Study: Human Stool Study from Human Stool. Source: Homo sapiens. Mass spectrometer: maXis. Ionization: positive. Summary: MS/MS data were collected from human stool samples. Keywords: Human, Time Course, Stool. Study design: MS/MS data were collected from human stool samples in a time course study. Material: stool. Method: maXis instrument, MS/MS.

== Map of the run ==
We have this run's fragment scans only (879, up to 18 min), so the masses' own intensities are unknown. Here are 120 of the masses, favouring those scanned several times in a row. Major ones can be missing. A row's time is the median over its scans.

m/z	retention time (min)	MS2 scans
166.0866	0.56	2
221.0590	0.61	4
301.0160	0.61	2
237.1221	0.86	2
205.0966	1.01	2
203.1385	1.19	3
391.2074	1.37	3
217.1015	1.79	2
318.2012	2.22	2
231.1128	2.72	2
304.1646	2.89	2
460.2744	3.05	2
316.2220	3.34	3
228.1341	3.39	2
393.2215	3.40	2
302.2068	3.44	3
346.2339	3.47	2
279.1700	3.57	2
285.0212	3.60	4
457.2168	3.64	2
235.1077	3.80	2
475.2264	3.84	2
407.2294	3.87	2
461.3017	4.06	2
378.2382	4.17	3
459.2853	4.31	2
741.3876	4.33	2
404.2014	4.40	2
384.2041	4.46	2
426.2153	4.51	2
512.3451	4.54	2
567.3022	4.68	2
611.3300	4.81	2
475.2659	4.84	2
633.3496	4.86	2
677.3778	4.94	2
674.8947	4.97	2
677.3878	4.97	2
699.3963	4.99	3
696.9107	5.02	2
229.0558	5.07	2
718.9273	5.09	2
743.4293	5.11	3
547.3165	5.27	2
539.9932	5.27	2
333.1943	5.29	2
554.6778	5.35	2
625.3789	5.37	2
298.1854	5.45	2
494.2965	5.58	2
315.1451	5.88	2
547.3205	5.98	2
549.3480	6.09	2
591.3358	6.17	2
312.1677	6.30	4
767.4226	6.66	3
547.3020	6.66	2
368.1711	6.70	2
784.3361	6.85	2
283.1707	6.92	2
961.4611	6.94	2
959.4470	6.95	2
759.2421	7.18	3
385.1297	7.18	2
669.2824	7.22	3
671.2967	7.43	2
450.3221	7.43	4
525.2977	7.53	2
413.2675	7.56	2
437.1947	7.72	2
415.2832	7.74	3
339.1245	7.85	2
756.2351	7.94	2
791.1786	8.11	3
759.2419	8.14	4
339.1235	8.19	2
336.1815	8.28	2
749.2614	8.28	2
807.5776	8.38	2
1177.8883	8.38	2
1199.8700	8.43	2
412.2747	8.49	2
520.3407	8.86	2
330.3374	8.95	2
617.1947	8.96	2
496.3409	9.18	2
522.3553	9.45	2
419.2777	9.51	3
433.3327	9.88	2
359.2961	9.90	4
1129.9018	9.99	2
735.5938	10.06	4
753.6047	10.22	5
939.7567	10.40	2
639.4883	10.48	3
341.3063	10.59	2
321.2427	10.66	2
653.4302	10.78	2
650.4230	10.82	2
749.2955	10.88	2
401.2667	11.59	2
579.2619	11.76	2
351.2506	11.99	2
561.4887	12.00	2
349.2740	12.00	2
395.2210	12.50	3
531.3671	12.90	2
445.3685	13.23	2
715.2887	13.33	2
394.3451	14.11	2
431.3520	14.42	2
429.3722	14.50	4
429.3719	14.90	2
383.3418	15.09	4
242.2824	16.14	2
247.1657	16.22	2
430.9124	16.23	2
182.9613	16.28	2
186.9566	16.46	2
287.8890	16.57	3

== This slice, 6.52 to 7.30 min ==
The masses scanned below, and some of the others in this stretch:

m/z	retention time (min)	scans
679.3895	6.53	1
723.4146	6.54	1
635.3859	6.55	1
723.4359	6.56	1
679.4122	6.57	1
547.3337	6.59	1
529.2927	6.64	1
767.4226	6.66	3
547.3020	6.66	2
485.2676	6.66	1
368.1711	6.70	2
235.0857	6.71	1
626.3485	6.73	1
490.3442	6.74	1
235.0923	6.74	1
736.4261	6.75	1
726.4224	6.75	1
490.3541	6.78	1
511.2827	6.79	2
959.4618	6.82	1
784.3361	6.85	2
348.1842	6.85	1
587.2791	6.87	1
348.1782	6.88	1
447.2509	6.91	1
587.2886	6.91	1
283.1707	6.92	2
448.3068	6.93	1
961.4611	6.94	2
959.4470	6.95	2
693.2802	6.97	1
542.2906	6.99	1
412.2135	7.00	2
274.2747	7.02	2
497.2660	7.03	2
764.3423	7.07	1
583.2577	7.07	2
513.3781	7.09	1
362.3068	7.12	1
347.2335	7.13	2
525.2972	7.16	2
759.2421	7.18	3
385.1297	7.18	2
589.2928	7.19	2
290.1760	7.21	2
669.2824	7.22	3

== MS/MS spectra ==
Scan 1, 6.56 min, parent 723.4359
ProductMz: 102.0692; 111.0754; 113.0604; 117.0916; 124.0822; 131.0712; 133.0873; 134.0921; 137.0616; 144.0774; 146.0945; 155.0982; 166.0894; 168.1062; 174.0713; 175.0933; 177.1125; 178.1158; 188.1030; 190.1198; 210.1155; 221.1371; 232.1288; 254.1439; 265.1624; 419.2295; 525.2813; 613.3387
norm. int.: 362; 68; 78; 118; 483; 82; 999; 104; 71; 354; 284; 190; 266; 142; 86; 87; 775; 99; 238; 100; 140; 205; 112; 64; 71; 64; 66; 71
Fragment formulas: 177.1125 C8H17O4+, 133.0873 C6H13O3+, 117.0916 C6H13O2+. [M+H]+ of C32H66O17: HO-PEG16-OH, OCCOCCOCCOCCOCCOCCOCCOCCOCCOCCOCCOCCOCCOCCOCCOCCO, or an isomer much like it.
Ranked candidates for C32H66O17 [M+H]+: 0.45 HO-PEG16-OH, OCCOCCOCCOCCOCCOCCOCCOCCOCCOCCOCCOCCOCCOCCOCCOCCO; 0.55 something else

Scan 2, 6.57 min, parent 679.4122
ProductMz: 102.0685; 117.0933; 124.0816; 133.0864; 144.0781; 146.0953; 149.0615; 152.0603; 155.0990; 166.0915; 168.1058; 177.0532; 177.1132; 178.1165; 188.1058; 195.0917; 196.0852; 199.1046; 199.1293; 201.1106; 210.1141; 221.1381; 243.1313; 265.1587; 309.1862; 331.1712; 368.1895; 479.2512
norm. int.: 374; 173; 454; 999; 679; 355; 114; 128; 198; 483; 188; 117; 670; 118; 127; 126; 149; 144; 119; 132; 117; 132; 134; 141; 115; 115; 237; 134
[M+H]+ of C30H62O16; best candidate, uncertain: HO-PEG15-OH, OCCOCCOCCOCCOCCOCCOCCOCCOCCOCCOCCOCCOCCOCCOCCO. Class: Organooxygen compounds. A better scan would help confirm this.
Ranked candidates for C30H62O16 [M+H]+: 0.57 HO-PEG15-OH, OCCOCCOCCOCCOCCOCCOCCOCCOCCOCCOCCOCCOCCOCCOCCO; 0.43 something else

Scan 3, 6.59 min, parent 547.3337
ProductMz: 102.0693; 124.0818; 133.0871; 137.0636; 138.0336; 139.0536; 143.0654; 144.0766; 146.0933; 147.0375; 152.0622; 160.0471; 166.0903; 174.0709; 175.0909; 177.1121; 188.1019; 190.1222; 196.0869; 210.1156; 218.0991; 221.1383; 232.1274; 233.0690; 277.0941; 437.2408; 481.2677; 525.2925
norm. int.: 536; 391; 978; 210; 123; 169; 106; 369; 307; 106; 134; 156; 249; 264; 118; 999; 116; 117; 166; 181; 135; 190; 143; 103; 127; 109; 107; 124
Best ion formula, uncertain: C24H51O13+. A better scan would help confirm this.

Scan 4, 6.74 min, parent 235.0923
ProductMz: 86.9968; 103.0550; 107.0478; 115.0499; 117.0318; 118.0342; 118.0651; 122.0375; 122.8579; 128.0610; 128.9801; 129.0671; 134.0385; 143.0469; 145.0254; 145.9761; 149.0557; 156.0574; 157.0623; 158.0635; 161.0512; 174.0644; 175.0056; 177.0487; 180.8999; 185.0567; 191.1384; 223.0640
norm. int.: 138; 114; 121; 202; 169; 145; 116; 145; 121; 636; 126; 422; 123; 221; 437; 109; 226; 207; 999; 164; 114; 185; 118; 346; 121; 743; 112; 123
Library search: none. Formula: undetermined. By mass alone: 115.0499 C4H7N2O2+, 103.0550 C8H7+.

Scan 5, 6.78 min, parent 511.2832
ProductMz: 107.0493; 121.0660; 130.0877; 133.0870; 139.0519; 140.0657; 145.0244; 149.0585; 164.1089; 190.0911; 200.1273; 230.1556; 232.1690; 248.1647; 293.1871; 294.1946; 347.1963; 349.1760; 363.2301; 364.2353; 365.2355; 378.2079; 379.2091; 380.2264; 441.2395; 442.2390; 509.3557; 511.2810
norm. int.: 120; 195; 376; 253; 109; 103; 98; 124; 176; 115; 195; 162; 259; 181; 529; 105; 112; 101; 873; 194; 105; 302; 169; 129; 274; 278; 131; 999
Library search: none. Formula: undetermined. By mass alone: 164.1089 C10H14NO+, 133.0870 C6H13O3+, 130.0877 C6H12NO2+, 121.0660 C8H9O+. Often a marker: 133.0870 (polyethylene glycol unit); isomers are possible.

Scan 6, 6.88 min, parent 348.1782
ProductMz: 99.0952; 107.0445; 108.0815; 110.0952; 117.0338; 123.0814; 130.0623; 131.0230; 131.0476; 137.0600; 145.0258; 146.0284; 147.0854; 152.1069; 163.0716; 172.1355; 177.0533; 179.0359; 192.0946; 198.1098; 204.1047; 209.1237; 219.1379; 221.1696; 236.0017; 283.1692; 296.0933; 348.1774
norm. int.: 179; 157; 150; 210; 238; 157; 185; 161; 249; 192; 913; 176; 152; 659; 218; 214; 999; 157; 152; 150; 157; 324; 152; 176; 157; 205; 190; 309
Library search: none. Formula: undetermined. By mass alone: 123.0814 C8H11O+, 108.0815 C7H10N+.

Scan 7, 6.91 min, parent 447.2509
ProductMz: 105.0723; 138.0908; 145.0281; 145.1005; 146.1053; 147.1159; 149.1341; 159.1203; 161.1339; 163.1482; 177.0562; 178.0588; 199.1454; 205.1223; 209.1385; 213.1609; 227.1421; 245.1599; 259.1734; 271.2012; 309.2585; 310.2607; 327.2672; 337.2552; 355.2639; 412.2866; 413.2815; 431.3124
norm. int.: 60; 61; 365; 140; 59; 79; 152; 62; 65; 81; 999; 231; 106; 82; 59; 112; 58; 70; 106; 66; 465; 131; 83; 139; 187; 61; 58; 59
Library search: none. Formula: undetermined. By mass alone: 161.1339 C12H17+, 149.1341 C11H17+.

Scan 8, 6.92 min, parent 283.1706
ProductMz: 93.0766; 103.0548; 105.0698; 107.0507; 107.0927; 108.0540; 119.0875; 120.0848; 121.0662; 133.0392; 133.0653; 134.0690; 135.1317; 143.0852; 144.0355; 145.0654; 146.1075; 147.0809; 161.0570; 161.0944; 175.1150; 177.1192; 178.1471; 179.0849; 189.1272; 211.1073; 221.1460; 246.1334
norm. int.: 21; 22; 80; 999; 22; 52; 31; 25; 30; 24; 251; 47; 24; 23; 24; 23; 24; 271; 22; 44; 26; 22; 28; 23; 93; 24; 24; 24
Composition C19H23O2+; not identified further.
Ranked candidates for C19H24O3 [M+H-H2O]+: 0.10 Centrolobol, Oc1ccc(CCCCC(O)CCc2ccc(O)cc2)cc1; 0.90 something else

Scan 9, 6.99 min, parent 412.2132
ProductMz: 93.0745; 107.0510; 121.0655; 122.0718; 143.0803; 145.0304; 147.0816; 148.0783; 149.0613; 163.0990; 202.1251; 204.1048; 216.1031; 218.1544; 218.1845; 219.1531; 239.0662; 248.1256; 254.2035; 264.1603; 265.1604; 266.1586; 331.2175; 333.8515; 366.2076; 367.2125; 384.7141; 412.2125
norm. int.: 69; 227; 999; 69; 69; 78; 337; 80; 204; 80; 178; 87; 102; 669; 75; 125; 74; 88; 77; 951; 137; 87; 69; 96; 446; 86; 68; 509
Assigned product ions: 366.2076 C23H28NO3+, 264.1603 C15H22NO3+, 218.1544 C14H20NO+, 149.0613 C9H9O2+, 147.0816 C10H11O+, 121.0655 C8H9O+. Composition C24H30NO5+; not identified further.

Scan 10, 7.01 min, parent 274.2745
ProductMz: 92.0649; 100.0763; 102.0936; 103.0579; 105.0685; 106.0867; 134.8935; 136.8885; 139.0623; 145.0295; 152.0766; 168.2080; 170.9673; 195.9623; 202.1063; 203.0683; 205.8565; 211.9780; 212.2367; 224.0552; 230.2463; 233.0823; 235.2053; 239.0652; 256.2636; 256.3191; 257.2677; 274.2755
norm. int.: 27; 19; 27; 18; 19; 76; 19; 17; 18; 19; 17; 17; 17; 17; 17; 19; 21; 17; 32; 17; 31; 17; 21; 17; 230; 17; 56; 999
Composition C16H36NO2+; not identified further.
Ranked candidates: 0.20 Palmitic acid, CCCCCCCCCCCCCCCC(=O)O as [M+NH4]+; 0.05 Lauryldiethanolamine, CCCCCCCCCCCCN(CCO)CCO as [M+H]+; 0.75 something else

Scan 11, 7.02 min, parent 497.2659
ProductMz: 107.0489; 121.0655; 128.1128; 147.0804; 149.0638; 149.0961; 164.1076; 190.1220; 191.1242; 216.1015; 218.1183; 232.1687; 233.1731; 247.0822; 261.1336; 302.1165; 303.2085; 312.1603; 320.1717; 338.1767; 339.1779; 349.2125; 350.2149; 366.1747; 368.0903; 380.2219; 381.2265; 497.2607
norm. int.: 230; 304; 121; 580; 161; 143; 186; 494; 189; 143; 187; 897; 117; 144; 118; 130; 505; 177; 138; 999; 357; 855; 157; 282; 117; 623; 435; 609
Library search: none. Formula: undetermined.

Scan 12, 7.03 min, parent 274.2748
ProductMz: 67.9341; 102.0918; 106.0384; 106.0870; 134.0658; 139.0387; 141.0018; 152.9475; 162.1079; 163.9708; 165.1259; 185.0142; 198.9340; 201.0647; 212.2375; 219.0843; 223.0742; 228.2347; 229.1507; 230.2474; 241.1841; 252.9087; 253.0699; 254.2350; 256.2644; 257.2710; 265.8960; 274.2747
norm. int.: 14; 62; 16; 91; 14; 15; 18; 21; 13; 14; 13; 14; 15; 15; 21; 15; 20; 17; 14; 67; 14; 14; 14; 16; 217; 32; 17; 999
Composition C16H36NO2+; not identified further.

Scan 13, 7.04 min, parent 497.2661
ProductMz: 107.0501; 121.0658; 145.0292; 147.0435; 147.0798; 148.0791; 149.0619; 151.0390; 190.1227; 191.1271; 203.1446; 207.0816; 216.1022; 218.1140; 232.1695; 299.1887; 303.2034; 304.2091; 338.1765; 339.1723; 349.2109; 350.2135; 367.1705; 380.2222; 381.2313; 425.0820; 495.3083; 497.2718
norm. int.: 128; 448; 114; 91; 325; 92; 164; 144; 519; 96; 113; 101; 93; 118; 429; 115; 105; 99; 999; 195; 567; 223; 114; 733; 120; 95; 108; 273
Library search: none. Formula: undetermined. By mass alone: 121.0658 C8H9O+, 107.0501 C7H7O+.

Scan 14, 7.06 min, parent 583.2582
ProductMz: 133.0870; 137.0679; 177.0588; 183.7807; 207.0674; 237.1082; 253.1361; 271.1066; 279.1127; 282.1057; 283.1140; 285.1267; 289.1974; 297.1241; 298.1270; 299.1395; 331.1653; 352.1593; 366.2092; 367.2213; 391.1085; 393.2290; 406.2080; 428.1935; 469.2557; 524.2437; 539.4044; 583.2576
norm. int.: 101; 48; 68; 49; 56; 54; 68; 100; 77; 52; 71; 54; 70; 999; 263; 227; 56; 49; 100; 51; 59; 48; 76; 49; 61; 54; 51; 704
Peaks explained: 366.2092 C23H28NO3+, 299.1395 C17H19N2O3+, 297.1241 C17H17N2O3+. Ion C33H35N4O6+, likely [M+H]+ of C33H34N4O6; structure open.

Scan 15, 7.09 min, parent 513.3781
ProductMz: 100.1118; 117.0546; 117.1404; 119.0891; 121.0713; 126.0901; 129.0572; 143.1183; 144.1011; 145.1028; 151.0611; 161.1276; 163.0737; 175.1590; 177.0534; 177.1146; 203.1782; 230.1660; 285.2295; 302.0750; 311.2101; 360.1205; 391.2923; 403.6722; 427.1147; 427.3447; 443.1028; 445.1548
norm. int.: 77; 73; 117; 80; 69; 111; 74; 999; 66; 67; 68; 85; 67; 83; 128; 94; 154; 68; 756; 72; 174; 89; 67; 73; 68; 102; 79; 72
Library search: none. Formula: undetermined. By mass alone: 145.1028 C11H13+, 117.0546 C5H9O3+, 100.1118 C6H14N+.

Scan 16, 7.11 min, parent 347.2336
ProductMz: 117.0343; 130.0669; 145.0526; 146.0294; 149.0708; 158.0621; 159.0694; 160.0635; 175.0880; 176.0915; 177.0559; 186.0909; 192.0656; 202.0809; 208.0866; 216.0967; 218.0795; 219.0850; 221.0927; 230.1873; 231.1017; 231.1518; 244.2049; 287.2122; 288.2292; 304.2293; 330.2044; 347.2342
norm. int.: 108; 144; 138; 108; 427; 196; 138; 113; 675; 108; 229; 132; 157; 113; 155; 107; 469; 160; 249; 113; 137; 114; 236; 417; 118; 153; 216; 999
Assigned product ions: 287.2122 C18H27N2O+, 221.0927 C11H13N2O3+, 192.0656 C10H10NO3+, 177.0559 C10H9O3+, 175.0880 C10H11N2O+, 149.0708 C8H9N2O+. Best ion formula, uncertain: C20H31N2O3+.

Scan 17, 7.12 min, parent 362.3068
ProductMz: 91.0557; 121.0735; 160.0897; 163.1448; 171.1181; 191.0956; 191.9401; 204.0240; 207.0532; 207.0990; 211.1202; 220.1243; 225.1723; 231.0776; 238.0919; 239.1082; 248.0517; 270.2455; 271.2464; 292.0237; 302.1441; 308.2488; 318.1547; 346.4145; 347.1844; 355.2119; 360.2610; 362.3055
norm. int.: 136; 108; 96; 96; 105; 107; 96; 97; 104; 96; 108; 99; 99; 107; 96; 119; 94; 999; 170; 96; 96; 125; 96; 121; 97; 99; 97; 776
Peaks explained: 270.2455 C16H32NO2+, 171.1181 C13H15+, 91.0557 C7H7+. Composition C23H40NO2+; not identified further.

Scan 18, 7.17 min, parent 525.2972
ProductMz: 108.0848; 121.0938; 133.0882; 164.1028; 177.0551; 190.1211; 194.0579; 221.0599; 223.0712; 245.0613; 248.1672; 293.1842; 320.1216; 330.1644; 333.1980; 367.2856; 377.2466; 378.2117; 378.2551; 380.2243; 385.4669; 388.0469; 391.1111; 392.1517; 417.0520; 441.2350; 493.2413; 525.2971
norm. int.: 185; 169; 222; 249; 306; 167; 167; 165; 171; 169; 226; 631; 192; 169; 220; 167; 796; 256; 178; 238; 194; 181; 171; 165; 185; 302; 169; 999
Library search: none. Ranked ion formulas (unconfirmed): C30H41N2O6+ 0.12.

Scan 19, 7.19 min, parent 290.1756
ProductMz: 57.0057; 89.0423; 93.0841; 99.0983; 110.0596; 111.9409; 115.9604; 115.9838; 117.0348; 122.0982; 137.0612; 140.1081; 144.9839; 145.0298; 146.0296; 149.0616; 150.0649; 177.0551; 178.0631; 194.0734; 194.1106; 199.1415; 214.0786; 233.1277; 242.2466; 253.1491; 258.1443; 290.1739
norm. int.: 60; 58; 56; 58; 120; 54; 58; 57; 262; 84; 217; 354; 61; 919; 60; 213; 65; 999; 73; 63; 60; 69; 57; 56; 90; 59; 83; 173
Peaks explained: 177.0551 C10H9O3+, 145.0298 C9H5O2+, 140.1081 C8H14NO+. Composition C17H24NO3+; not identified further.

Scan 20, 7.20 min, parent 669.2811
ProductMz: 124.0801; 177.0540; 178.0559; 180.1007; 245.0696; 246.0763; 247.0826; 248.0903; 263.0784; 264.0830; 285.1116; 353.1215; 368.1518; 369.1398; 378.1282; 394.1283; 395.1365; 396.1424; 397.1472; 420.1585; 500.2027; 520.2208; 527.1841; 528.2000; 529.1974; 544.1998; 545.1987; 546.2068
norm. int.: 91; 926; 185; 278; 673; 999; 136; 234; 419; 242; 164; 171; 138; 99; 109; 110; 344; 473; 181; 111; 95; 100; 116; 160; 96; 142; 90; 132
Best formula C36H39F3N2O7 as [M+H]+; not identified further.

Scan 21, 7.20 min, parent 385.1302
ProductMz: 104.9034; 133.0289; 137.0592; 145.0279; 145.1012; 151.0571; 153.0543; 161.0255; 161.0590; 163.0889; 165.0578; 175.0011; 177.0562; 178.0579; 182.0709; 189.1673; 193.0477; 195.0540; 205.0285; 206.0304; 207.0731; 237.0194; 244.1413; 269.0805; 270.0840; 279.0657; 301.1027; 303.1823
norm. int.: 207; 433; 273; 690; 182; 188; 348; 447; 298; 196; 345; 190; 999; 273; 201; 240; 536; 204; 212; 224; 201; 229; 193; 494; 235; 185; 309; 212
Best ion formula, uncertain: C21H21O7+. A better scan would help confirm this.

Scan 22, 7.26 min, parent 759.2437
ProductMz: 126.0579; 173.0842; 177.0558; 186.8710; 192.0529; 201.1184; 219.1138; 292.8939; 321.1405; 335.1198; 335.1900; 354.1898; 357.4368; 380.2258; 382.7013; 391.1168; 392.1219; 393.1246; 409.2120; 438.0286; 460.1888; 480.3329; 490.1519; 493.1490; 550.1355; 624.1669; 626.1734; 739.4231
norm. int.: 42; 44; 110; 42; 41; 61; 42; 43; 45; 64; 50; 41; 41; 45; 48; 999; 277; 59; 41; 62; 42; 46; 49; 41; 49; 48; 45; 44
Likely curcumin, COc1cc(C=CC(=O)CC(=O)C=Cc2ccc(O)c(OC)c2)ccc1O (C21H20O6, [2M+Na]+). This ion alone may not settle the call.

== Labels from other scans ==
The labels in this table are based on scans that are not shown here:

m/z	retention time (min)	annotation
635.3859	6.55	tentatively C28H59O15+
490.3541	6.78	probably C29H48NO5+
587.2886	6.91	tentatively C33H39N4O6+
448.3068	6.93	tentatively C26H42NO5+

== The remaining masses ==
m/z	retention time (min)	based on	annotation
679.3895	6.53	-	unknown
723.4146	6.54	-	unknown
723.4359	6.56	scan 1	HO-PEG16-OH or an isomer, C32H66O17 [M+H]+, usually a lab contaminant
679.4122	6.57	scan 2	tentatively HO-PEG15-OH, C30H62O16 [M+H]+, usually a lab contaminant
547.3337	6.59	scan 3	tentatively C24H51O13+
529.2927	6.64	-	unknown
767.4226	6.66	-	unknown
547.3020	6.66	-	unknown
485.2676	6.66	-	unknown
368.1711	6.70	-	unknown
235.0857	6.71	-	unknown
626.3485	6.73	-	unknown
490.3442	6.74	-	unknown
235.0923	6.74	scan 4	unknown
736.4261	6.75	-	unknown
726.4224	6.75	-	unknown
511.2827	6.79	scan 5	unknown
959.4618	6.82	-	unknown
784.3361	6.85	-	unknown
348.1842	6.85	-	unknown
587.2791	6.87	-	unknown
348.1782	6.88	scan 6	unknown
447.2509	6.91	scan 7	unknown
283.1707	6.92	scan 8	C19H23O2+
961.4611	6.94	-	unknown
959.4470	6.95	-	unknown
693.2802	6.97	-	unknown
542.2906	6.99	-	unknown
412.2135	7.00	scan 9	C24H30NO5+
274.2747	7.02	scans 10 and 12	C16H36NO2+
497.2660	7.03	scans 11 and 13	unknown
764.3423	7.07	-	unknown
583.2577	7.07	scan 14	probably C33H34N4O6 [M+H]+
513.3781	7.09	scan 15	unknown
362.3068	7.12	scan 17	C23H40NO2+
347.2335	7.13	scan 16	tentatively C20H31N2O3+
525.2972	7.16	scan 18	unknown
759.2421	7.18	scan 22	likely curcumin, C21H20O6 [2M+Na]+
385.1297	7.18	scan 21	tentatively C21H21O7+
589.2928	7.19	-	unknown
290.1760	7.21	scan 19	C17H24NO3+
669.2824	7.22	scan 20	probably C36H39F3N2O7 [M+H]+